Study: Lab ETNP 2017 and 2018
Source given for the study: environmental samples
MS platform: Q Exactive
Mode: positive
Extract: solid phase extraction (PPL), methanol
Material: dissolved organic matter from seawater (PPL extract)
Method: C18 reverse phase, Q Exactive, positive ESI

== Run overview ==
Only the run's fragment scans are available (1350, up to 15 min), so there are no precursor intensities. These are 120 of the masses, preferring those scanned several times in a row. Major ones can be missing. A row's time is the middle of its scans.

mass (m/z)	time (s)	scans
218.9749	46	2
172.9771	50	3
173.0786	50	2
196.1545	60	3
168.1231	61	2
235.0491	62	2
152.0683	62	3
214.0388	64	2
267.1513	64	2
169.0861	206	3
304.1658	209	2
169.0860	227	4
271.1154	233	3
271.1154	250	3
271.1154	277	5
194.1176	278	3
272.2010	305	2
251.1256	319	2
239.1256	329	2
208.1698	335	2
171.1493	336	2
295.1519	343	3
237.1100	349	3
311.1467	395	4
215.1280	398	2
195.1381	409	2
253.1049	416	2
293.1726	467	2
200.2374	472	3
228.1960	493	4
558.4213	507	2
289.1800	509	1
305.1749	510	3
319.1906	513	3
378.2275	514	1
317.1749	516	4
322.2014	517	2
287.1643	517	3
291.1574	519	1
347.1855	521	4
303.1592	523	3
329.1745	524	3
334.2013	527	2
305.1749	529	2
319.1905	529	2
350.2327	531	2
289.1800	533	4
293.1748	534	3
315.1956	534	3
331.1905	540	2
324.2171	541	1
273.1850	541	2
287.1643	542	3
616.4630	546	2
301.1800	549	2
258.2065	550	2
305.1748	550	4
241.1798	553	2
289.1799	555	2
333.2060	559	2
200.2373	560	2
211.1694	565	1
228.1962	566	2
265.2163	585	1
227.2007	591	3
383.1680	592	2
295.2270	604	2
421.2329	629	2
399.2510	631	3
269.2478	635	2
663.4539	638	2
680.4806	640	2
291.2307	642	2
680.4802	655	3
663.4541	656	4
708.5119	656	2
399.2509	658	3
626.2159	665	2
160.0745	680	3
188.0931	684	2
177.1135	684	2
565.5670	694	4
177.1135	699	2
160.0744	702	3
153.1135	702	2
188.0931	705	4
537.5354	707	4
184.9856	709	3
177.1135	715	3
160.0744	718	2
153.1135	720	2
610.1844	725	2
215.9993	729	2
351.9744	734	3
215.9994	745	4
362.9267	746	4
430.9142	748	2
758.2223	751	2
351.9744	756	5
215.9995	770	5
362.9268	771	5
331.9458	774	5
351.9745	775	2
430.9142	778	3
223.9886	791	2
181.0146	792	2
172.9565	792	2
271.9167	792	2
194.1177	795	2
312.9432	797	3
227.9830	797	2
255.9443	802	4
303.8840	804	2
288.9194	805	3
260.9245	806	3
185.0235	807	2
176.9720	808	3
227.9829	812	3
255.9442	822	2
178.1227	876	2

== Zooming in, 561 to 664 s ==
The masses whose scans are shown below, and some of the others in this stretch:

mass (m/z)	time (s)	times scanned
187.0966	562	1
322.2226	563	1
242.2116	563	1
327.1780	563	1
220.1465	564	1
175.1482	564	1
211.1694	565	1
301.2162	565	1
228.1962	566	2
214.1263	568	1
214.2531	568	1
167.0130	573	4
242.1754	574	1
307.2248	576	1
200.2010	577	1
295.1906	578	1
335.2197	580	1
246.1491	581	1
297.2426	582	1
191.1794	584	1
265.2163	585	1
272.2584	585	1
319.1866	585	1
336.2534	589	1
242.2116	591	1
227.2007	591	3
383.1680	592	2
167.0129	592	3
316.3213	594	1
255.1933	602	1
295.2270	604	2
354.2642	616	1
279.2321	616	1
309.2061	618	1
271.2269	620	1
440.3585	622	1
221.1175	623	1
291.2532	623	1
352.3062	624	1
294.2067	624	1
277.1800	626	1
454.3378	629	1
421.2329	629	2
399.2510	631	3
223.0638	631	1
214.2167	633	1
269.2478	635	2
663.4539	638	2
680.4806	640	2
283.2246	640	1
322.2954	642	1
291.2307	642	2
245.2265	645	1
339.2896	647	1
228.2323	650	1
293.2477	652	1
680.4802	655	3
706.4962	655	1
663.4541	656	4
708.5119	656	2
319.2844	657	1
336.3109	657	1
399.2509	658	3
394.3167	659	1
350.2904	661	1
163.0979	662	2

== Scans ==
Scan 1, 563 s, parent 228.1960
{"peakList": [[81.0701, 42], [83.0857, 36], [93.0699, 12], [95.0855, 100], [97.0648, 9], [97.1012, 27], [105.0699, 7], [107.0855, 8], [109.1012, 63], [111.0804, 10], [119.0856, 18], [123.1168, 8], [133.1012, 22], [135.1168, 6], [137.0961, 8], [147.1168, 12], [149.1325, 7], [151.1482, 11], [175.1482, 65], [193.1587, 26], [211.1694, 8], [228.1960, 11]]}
Ion formula C13H26NO2+; adduct and structure open. Class: Fatty Acyls.
Annotated peaks: 81.0701 C6H9+; 83.0857 C6H11+; 93.0699 C7H9+; 95.0855 C7H11+; 97.0648 C6H9O+; 97.1012 C7H13+; 105.0699 C8H9+; 107.0855 C8H11+; 109.1012 C8H13+; 111.0804 C7H11O+; 119.0856 C9H11+; 123.1168 C9H15+; 133.1012 C10H13+; 135.1168 C10H15+; 147.1168 C11H15+; 149.1325 C11H17+; 151.1482 C11H19+ loss of C2H7NO2; 175.1482 C13H19+ loss of 2 H2O + NH3; 193.1587 C13H21O+ loss of H2O + NH3; 211.1694 C13H23O2+ loss of NH3; 228.1960 C13H26NO2+ precursor

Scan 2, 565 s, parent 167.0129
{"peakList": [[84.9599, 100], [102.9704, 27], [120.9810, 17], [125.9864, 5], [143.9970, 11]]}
Likely inorganic or metal-containing ion.

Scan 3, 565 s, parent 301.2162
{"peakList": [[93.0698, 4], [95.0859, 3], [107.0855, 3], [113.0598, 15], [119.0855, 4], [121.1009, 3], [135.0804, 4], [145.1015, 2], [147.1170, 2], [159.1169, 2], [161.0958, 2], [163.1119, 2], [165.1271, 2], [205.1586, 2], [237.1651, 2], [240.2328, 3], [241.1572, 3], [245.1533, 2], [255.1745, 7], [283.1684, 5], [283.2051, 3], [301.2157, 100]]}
Ion formula C20H29O2+; adduct and structure open.
Ranked candidates for C20H28O2 [M+H]+: Etynodiol, C#CC1(O)CCC2C3CCC4=CC(O)CCC4C3CCC21C (39%); other (61%)
Annotated peaks: 93.0698 C7H9+; 95.0859 C7H11+; 107.0855 C8H11+; 113.0598 C6H9O2+; 119.0855 C9H11+; 121.1009 C9H13+; 135.0804 C9H11O+; 145.1015 C11H13+; 147.1170 C11H15+; 159.1169 C12H15+; 161.0958 C11H13O+; 163.1119 C11H15O+; 165.1271 C11H17O+; 205.1586 C14H21O+ loss of C6H8O; 245.1533 C16H21O2+ loss of C4H8; 255.1745 C18H23O+ loss of C2H6O; 283.2051 C20H27O+ loss of H2O; 301.2157 C20H29O2+ precursor

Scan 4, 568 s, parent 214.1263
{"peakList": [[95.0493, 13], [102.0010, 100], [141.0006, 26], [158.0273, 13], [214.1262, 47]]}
[M+H]+ of C11H19NOS, probably Octhilinone, CCCCCCCCn1sccc1=O. Class: Heteroaromatic compounds.
Ranked candidates for C11H19NOS [M+H]+: Octhilinone, CCCCCCCCn1sccc1=O (89%); other (11%)
Annotated peaks: 95.0493 C6H7O+; 102.0010 C3H4NOS+; 214.1262 C11H20NOS+ precursor

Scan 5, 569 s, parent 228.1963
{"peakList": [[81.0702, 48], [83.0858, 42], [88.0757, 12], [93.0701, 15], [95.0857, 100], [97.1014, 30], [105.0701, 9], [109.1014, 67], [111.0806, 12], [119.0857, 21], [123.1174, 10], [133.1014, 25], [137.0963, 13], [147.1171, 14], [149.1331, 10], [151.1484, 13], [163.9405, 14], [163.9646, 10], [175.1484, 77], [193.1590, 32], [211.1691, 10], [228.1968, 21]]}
Ion formula C13H26NO2+; adduct and structure open.
Annotated peaks: 81.0702 C6H9+; 83.0858 C6H11+; 88.0757 C4H10NO+; 93.0701 C7H9+; 95.0857 C7H11+; 97.1014 C7H13+; 105.0701 C8H9+; 109.1014 C8H13+; 111.0806 C7H11O+; 119.0857 C9H11+; 123.1174 C9H15+; 133.1014 C10H13+; 147.1171 C11H15+; 149.1331 C11H17+; 151.1484 C11H19+ loss of C2H7NO2; 175.1484 C13H19+ loss of 2 H2O + NH3; 193.1590 C13H21O+ loss of H2O + NH3; 211.1691 C13H23O2+ loss of NH3; 228.1968 C13H26NO2+ precursor

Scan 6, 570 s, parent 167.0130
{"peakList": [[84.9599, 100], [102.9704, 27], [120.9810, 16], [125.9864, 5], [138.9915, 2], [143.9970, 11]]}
Likely inorganic or metal-containing ion.

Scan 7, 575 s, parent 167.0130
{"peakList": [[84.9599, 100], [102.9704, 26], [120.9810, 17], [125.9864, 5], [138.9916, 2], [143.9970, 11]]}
Likely inorganic or metal-containing ion.

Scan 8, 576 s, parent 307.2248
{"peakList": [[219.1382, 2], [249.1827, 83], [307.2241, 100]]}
Ion C17H32NaO3+, likely [M+Na]+ of C17H32O3; structure open.
Annotated peaks: 249.1827 C14H26NaO2+ loss of C3H6O; 307.2241 C17H32NaO3+ precursor

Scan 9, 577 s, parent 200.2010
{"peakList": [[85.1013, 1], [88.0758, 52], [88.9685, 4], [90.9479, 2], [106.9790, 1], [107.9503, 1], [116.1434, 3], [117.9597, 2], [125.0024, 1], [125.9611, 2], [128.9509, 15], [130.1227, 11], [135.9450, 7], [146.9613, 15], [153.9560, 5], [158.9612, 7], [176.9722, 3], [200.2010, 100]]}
Ion C12H26NO+, likely [M+H]+ of C12H25NO; structure open.
Annotated peaks: 88.0758 C4H10NO+; 116.1434 C7H18N+ loss of C5H8O; 130.1227 C7H16NO+ loss of C5H10; 200.2010 C12H26NO+ precursor

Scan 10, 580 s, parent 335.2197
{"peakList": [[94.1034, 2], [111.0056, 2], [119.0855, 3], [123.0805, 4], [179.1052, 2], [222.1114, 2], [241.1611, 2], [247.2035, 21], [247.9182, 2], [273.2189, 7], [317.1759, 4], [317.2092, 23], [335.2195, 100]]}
Ion C18H32NaO4+, likely [M+Na]+ of C18H32O4; structure open.
Annotated peaks: 111.0056 C3H4NaO3+; 119.0855 C9H11+; 123.0805 C8H11O+; 179.1052 C9H16NaO2+; 247.2035 C15H28NaO+ loss of C3H4O3; 273.2189 C17H30NaO+ loss of CH2O3; 317.2092 C18H30NaO3+ loss of H2O; 335.2195 C18H32NaO4+ precursor

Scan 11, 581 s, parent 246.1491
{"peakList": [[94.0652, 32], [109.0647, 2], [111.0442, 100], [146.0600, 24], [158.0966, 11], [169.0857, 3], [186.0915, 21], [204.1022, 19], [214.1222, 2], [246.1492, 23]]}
Ion formula C15H20NO2+; adduct and structure open.
Annotated peaks: 94.0652 C6H8N+; 111.0442 C6H7O2+; 146.0600 C9H8NO+; 158.0966 C11H12N+ loss of C4H8O2; 186.0915 C12H12NO+ loss of C3H8O; 204.1022 C12H14NO2+ loss of C3H6; 246.1492 C15H20NO2+ precursor

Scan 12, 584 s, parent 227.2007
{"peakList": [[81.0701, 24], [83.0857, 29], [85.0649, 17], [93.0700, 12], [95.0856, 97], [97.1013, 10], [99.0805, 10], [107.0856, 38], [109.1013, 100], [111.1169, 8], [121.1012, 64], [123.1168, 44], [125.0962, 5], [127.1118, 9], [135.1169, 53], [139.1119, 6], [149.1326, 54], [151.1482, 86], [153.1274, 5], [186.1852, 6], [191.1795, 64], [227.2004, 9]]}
Ion formula C14H27O2+; adduct and structure open.
Annotated peaks: 81.0701 C6H9+; 83.0857 C6H11+; 85.0649 C5H9O+; 93.0700 C7H9+; 95.0856 C7H11+; 97.1013 C7H13+; 99.0805 C6H11O+; 107.0856 C8H11+; 109.1013 C8H13+; 111.1169 C8H15+; 121.1012 C9H13+; 123.1168 C9H15+; 125.0962 C8H13O+; 127.1118 C8H15O+; 139.1119 C9H15O+ loss of C5H12O; 149.1326 C11H17+; 151.1482 C11H19+ loss of C3H8O2; 153.1274 C10H17O+ loss of C4H10O; 191.1795 C14H23+ loss of 2 H2O; 227.2004 C14H27O2+ precursor

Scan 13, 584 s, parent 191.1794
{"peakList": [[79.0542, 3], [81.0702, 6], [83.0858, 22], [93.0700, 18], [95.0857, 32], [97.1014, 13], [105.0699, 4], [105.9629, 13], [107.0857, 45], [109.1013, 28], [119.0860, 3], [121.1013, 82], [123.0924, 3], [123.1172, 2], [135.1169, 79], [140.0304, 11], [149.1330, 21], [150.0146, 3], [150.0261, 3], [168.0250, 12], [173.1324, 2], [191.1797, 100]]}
Ion formula C14H23+; adduct and structure open.
Annotated peaks: 81.0702 C6H9+; 83.0858 C6H11+; 93.0700 C7H9+ loss of C7H14; 95.0857 C7H11+ loss of C7H12; 97.1014 C7H13+ loss of C7H10; 105.0699 C8H9+ loss of C6H14; 107.0857 C8H11+ loss of C6H12; 109.1013 C8H13+ loss of C6H10; 121.1013 C9H13+ loss of C5H10; 135.1169 C10H15+ loss of C4H8; 149.1330 C11H17+ loss of C3H6; 191.1797 C14H23+ precursor

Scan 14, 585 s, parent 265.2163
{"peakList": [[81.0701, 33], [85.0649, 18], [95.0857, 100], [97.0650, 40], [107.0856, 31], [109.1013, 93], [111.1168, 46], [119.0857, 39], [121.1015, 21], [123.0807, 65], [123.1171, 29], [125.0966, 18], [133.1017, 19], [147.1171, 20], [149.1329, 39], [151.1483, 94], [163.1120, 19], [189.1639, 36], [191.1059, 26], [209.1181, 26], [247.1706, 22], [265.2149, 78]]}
Ion formula C17H29O2+; adduct and structure open.
Annotated peaks: 81.0701 C6H9+; 85.0649 C5H9O+; 95.0857 C7H11+; 97.0650 C6H9O+; 107.0856 C8H11+; 109.1013 C8H13+; 111.1168 C8H15+; 119.0857 C9H11+; 121.1015 C9H13+; 123.0807 C8H11O+; 123.1171 C9H15+; 125.0966 C8H13O+; 133.1017 C10H13+; 147.1171 C11H15+; 149.1329 C11H17+; 151.1483 C11H19+; 163.1120 C11H15O+; 189.1639 C14H21+ loss of C3H8O2; 265.2149 C17H29O2+ precursor

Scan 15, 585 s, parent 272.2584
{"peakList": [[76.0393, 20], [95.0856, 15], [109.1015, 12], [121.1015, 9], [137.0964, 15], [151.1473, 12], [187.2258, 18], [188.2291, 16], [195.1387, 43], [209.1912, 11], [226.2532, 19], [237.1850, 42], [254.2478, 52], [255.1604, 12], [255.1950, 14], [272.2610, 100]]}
Losses from the precursor: H2O to 254.2478, CH2O2 to 226.2532. By mass alone: 76.0393 C2H6NO2+.

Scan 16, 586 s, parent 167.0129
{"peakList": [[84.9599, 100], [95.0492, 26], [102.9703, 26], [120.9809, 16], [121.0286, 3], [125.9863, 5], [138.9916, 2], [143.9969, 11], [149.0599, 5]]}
Likely inorganic or metal-containing ion.

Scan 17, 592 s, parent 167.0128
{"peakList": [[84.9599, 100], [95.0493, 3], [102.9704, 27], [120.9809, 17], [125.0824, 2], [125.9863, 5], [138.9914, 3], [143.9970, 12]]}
Likely inorganic or metal-containing ion.

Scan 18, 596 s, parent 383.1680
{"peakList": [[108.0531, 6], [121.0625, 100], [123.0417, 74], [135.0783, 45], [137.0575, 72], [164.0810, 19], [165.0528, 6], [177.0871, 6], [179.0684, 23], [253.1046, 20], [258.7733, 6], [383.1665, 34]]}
Ion C17H28NaO8+, likely [M+Na]+ of C17H28O8; structure open. A better scan would help confirm this.
Annotated peaks: 121.0625 C6H10NaO+; 123.0417 C5H8NaO2+; 135.0783 C7H12NaO+; 137.0575 C6H10NaO2+; 165.0528 C7H10NaO3+; 179.0684 C8H12NaO3+; 253.1046 C11H18NaO5+; 383.1665 C17H28NaO8+ precursor

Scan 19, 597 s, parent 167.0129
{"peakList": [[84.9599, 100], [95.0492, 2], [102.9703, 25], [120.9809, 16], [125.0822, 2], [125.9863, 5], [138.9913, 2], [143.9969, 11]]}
Likely inorganic or metal-containing ion.

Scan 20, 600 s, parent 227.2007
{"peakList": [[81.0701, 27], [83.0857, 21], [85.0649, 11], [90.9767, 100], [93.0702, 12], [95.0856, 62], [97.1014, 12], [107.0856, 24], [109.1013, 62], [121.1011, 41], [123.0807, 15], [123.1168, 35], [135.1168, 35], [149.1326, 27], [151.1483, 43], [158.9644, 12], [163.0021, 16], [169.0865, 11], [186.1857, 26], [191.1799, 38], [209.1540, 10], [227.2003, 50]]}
Ion C14H27O2+, likely [M+H]+ of C14H26O2; structure open.
Annotated peaks: 81.0701 C6H9+; 83.0857 C6H11+; 85.0649 C5H9O+; 93.0702 C7H9+; 95.0856 C7H11+; 97.1014 C7H13+; 107.0856 C8H11+; 109.1013 C8H13+; 121.1011 C9H13+; 123.0807 C8H11O+; 123.1168 C9H15+; 149.1326 C11H17+; 151.1483 C11H19+ loss of C3H8O2; 191.1799 C14H23+ loss of 2 H2O; 227.2003 C14H27O2+ precursor

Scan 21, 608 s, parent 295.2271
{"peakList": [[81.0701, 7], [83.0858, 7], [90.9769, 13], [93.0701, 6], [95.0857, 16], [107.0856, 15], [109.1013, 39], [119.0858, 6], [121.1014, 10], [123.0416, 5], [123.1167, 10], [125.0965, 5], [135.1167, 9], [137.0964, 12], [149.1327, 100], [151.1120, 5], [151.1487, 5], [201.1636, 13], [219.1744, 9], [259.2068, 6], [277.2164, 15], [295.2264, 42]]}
Ion formula C18H31O3+; adduct and structure open.
Annotated peaks: 81.0701 C6H9+; 83.0858 C6H11+; 93.0701 C7H9+; 95.0857 C7H11+; 107.0856 C8H11+; 109.1013 C8H13+; 119.0858 C9H11+; 121.1014 C9H13+; 123.1167 C9H15+; 125.0965 C8H13O+; 135.1167 C10H15+; 137.0964 C9H13O+; 149.1327 C11H17+; 151.1120 C10H15O+; 151.1487 C11H19+; 201.1636 C15H21+; 219.1744 C15H23O+ loss of C3H8O2; 259.2068 C18H27O+ loss of 2 H2O; 277.2164 C18H29O2+ loss of H2O; 295.2264 C18H31O3+ precursor

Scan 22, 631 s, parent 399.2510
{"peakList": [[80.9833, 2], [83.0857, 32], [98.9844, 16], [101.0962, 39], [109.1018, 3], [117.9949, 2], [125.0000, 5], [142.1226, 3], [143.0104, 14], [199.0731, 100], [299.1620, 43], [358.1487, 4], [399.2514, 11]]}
Neutral formula C18H39O7P ([M+H]+); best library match Tri(butoxyethyl)phosphate, SMILES CCCCOCCOP(=O)(OCCOCCCC)OCCOCCCC.
Annotated peaks: 83.0857 C6H11+; 98.9844 H4O4P+; 101.0962 C6H13O+; 125.0000 C2H6O4P+; 143.0104 C2H8O5P+; 199.0731 C6H16O5P+; 299.1620 C12H28O6P+; 399.2514 C18H40O7P+ precursor

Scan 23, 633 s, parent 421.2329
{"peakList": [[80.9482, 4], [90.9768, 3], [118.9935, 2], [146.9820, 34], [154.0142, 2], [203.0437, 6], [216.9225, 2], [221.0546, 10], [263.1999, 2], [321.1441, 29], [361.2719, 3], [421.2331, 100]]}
Elutes with scan 22, and the two masses fit one molecule, C18H39O7P, as [M+H]+ there and [M+Na]+ here. That would make the ion C18H39NaO7P+.
Ranked candidates for C18H39O7P [M+Na]+: Tri(butoxyethyl)phosphate, CCCCOCCOP(=O)(OCCOCCCC)OCCOCCCC (17%); other (83%)
Annotated peaks: 146.9820 C2H5NaO4P+; 203.0437 C6H13NaO4P+; 221.0546 C6H15NaO5P+; 263.1999 C17H27O2+; 321.1441 C12H27NaO6P+; 421.2331 C18H39NaO7P+ precursor

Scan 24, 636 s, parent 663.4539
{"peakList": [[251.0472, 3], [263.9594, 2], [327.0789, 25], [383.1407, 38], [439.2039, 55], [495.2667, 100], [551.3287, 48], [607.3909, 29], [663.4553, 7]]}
Neutral formula C42H63O4P ([M+H]+); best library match Tris(2,4-di-tert-butylphenyl)phosphate, SMILES CC(C)(C)c1ccc(OP(=O)(Oc2ccc(C(C)(C)C)cc2C(C)(C)C)Oc2ccc(C(C)(C)C)cc2C(C)(C)C)c(C(C)(C)C)c1.
Annotated peaks: 383.1407 C22H24O4P+; 439.2039 C26H32O4P+; 495.2667 C30H40O4P+; 551.3287 C34H48O4P+; 607.3909 C38H56O4P+ loss of C4H8; 663.4553 C42H64O4P+ precursor

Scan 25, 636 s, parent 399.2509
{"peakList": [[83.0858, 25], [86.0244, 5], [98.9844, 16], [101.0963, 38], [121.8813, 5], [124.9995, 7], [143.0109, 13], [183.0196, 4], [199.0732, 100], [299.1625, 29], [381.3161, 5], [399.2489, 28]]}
C18H39O7P, [M+H]+: Tri(butoxyethyl)phosphate or an isomer (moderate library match). CCCCOCCOP(=O)(OCCOCCCC)OCCOCCCC.
Annotated peaks: 83.0858 C6H11+; 98.9844 H4O4P+; 101.0963 C6H13O+; 124.9995 C2H6O4P+; 143.0109 C2H8O5P+; 199.0732 C6H16O5P+; 299.1625 C12H28O6P+; 399.2489 C18H40O7P+ precursor

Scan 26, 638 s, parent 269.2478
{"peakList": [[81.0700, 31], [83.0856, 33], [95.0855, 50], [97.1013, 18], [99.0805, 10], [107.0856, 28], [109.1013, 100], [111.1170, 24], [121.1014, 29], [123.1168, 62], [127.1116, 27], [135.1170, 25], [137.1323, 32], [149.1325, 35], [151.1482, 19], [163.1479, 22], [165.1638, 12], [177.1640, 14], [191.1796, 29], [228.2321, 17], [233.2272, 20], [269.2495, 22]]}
Ion formula C17H33O2+; adduct and structure open.
Annotated peaks: 81.0700 C6H9+; 83.0856 C6H11+; 95.0855 C7H11+; 97.1013 C7H13+; 99.0805 C6H11O+; 107.0856 C8H11+; 109.1013 C8H13+; 111.1170 C8H15+; 121.1014 C9H13+; 123.1168 C9H15+; 127.1116 C8H15O+; 135.1170 C10H15+; 137.1323 C10H17+; 151.1482 C11H19+; 165.1638 C12H21+; 191.1796 C14H23+; 233.2272 C17H29+ loss of 2 H2O; 269.2495 C17H33O2+ precursor

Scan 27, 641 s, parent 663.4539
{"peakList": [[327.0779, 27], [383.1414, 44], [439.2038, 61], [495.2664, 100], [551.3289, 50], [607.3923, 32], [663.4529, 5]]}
Tris(2,4-di-tert-butylphenyl)phosphate, C42H63O4P, [M+H]+, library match (level 2). SMILES CC(C)(C)c1ccc(OP(=O)(Oc2ccc(C(C)(C)C)cc2C(C)(C)C)Oc2ccc(C(C)(C)C)cc2C(C)(C)C)c(C(C)(C)C)c1.
Annotated peaks: 383.1414 C22H24O4P+; 439.2038 C26H32O4P+; 495.2664 C30H40O4P+; 551.3289 C34H48O4P+; 607.3923 C38H56O4P+ loss of C4H8; 663.4529 C42H64O4P+ precursor

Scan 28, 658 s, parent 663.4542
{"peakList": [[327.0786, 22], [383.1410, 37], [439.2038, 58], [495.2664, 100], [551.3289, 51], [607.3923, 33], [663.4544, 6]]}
Tris(2,4-di-tert-butylphenyl)phosphate, C42H63O4P, [M+H]+, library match (level 2). SMILES CC(C)(C)c1ccc(OP(=O)(Oc2ccc(C(C)(C)C)cc2C(C)(C)C)Oc2ccc(C(C)(C)C)cc2C(C)(C)C)c(C(C)(C)C)c1.
Annotated peaks: 383.1410 C22H24O4P+; 439.2038 C26H32O4P+; 495.2664 C30H40O4P+; 551.3289 C34H48O4P+; 607.3923 C38H56O4P+ loss of C4H8; 663.4544 C42H64O4P+ precursor

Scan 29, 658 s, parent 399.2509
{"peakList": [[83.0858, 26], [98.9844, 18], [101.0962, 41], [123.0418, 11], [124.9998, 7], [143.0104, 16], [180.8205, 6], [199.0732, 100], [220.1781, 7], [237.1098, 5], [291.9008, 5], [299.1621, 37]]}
Tentative: Tri(butoxyethyl)phosphate (C18H39O7P, [M+H]+), CCCCOCCOP(=O)(OCCOCCCC)OCCOCCCC, or a close isomer.
Annotated peaks: 83.0858 C6H11+; 98.9844 H4O4P+; 101.0962 C6H13O+; 124.9998 C2H6O4P+; 143.0104 C2H8O5P+; 199.0732 C6H16O5P+; 299.1621 C12H28O6P+

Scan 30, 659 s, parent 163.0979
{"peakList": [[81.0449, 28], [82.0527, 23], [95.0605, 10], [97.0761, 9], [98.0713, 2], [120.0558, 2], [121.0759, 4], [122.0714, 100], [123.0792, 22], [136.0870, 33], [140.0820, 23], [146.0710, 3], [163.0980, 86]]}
Ion formula C8H11N4+; adduct and structure open.
Annotated peaks: 81.0449 C4H5N2+ loss of C4H6N2; 95.0605 C5H7N2+ loss of C3H4N2; 97.0761 C5H9N2+ loss of C3H2N2; 122.0714 C6H8N3+ loss of C2H3N; 123.0792 C6H9N3+•; 136.0870 C7H10N3+ loss of HCN; 163.0980 C8H11N4+ precursor

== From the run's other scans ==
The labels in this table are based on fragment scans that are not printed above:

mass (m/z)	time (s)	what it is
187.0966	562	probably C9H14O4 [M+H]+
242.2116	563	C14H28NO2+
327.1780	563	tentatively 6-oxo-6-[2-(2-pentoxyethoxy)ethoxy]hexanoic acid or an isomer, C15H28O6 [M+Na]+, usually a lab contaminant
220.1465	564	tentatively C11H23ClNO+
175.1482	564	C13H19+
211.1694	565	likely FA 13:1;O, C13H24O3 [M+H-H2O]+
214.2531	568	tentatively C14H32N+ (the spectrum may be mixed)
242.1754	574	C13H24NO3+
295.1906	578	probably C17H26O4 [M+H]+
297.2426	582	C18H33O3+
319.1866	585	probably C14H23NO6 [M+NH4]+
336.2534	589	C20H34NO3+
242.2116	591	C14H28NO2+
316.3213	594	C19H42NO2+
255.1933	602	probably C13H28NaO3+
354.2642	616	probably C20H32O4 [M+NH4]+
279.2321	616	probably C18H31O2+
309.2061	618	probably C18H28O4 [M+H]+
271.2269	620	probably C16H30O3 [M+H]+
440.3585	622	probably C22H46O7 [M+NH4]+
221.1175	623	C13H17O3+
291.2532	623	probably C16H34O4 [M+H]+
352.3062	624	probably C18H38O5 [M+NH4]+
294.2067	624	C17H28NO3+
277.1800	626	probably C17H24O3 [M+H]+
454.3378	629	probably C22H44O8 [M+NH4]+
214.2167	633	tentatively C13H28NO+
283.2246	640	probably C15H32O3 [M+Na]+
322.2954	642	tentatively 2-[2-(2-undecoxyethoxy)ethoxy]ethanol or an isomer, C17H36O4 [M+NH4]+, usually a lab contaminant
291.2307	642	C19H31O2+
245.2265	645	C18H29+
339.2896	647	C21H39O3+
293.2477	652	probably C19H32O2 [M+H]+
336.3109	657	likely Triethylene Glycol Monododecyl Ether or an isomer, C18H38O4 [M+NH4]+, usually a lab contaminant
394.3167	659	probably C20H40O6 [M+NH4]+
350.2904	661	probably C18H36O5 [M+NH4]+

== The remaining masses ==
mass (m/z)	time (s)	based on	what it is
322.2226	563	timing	probably [M+NH4]+ of the molecule that gives 327.1780 (C15H28O6), usually a lab contaminant
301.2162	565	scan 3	C20H29O2+
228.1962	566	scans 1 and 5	C13H26NO2+
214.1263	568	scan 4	likely Octhilinone, C11H19NOS [M+H]+, usually a lab contaminant
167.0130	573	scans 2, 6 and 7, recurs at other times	probably an inorganic or metal-containing ion (perhaps background, or a peak's tail)
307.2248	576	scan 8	probably C17H32O3 [M+Na]+
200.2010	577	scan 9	probably C12H25NO [M+H]+
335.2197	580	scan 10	probably C18H32O4 [M+Na]+
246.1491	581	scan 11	C15H20NO2+
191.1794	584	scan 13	C14H23+
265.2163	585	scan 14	C17H29O2+
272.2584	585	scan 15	not assigned
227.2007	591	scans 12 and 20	probably C14H26O2 [M+H]+
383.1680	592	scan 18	probably C17H28O8 [M+Na]+
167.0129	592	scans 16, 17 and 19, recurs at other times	probably an inorganic or metal-containing ion (perhaps background, or a peak's tail)
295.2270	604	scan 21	C18H31O3+
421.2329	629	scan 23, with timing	probably [M+Na]+ of the molecule that gives 399.2510 (putatively Tri(butoxyethyl)phosphate), usually a lab contaminant
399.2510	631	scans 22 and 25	putatively Tri(butoxyethyl)phosphate, C18H39O7P [M+H]+, usually a lab contaminant
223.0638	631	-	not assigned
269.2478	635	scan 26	C17H33O2+
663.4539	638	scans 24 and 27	putatively Tris(2,4-di-tert-butylphenyl)phosphate, C42H63O4P [M+H]+, usually a lab contaminant
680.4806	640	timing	probably [M+NH4]+ of the molecule that gives 663.4539 (putatively Tris(2,4-di-tert-butylphenyl)phosphate), usually a lab contaminant
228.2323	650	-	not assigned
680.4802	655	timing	probably [M+NH4]+ of the molecule that gives 663.4541 (putatively Tris(2,4-di-tert-butylphenyl)phosphate), usually a lab contaminant
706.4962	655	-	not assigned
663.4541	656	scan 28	putatively Tris(2,4-di-tert-butylphenyl)phosphate, C42H63O4P [M+H]+, usually a lab contaminant
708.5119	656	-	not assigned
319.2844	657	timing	probably [M+H]+ of the molecule that gives 336.3109 (likely Triethylene Glycol Monododecyl Ether or an isomer), usually a lab contaminant
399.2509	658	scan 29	tentatively Tri(butoxyethyl)phosphate or an isomer, C18H39O7P [M+H]+, usually a lab contaminant
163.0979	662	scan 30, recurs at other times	C8H11N4+ (perhaps background, or a peak's tail)

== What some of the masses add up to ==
- At 563 s, 2 masses probably come from one molecule, tentatively 6-oxo-6-[2-(2-pentoxyethoxy)ethoxy]hexanoic acid or an isomer (C15H28O6), usually a lab contaminant: 327.1780 [M+Na]+ and 322.2226 [M+NH4]+.
- At 631 s, 2 masses probably come from one molecule, putatively Tri(butoxyethyl)phosphate (C18H39O7P), usually a lab contaminant: 399.2510 [M+H]+ and 421.2329 [M+Na]+.
- At 638 s, 2 masses probably come from one molecule, putatively Tris(2,4-di-tert-butylphenyl)phosphate (C42H63O4P), usually a lab contaminant: 663.4539 [M+H]+ and 680.4806 [M+NH4]+.
- At 656 s, 2 masses probably come from one molecule, putatively Tris(2,4-di-tert-butylphenyl)phosphate (C42H63O4P), usually a lab contaminant: 663.4541 [M+H]+ and 680.4802 [M+NH4]+.
- At 657 s, 2 masses probably come from one molecule, likely Triethylene Glycol Monododecyl Ether or an isomer (C18H38O4), usually a lab contaminant: 336.3109 [M+NH4]+ and 319.2844 [M+H]+.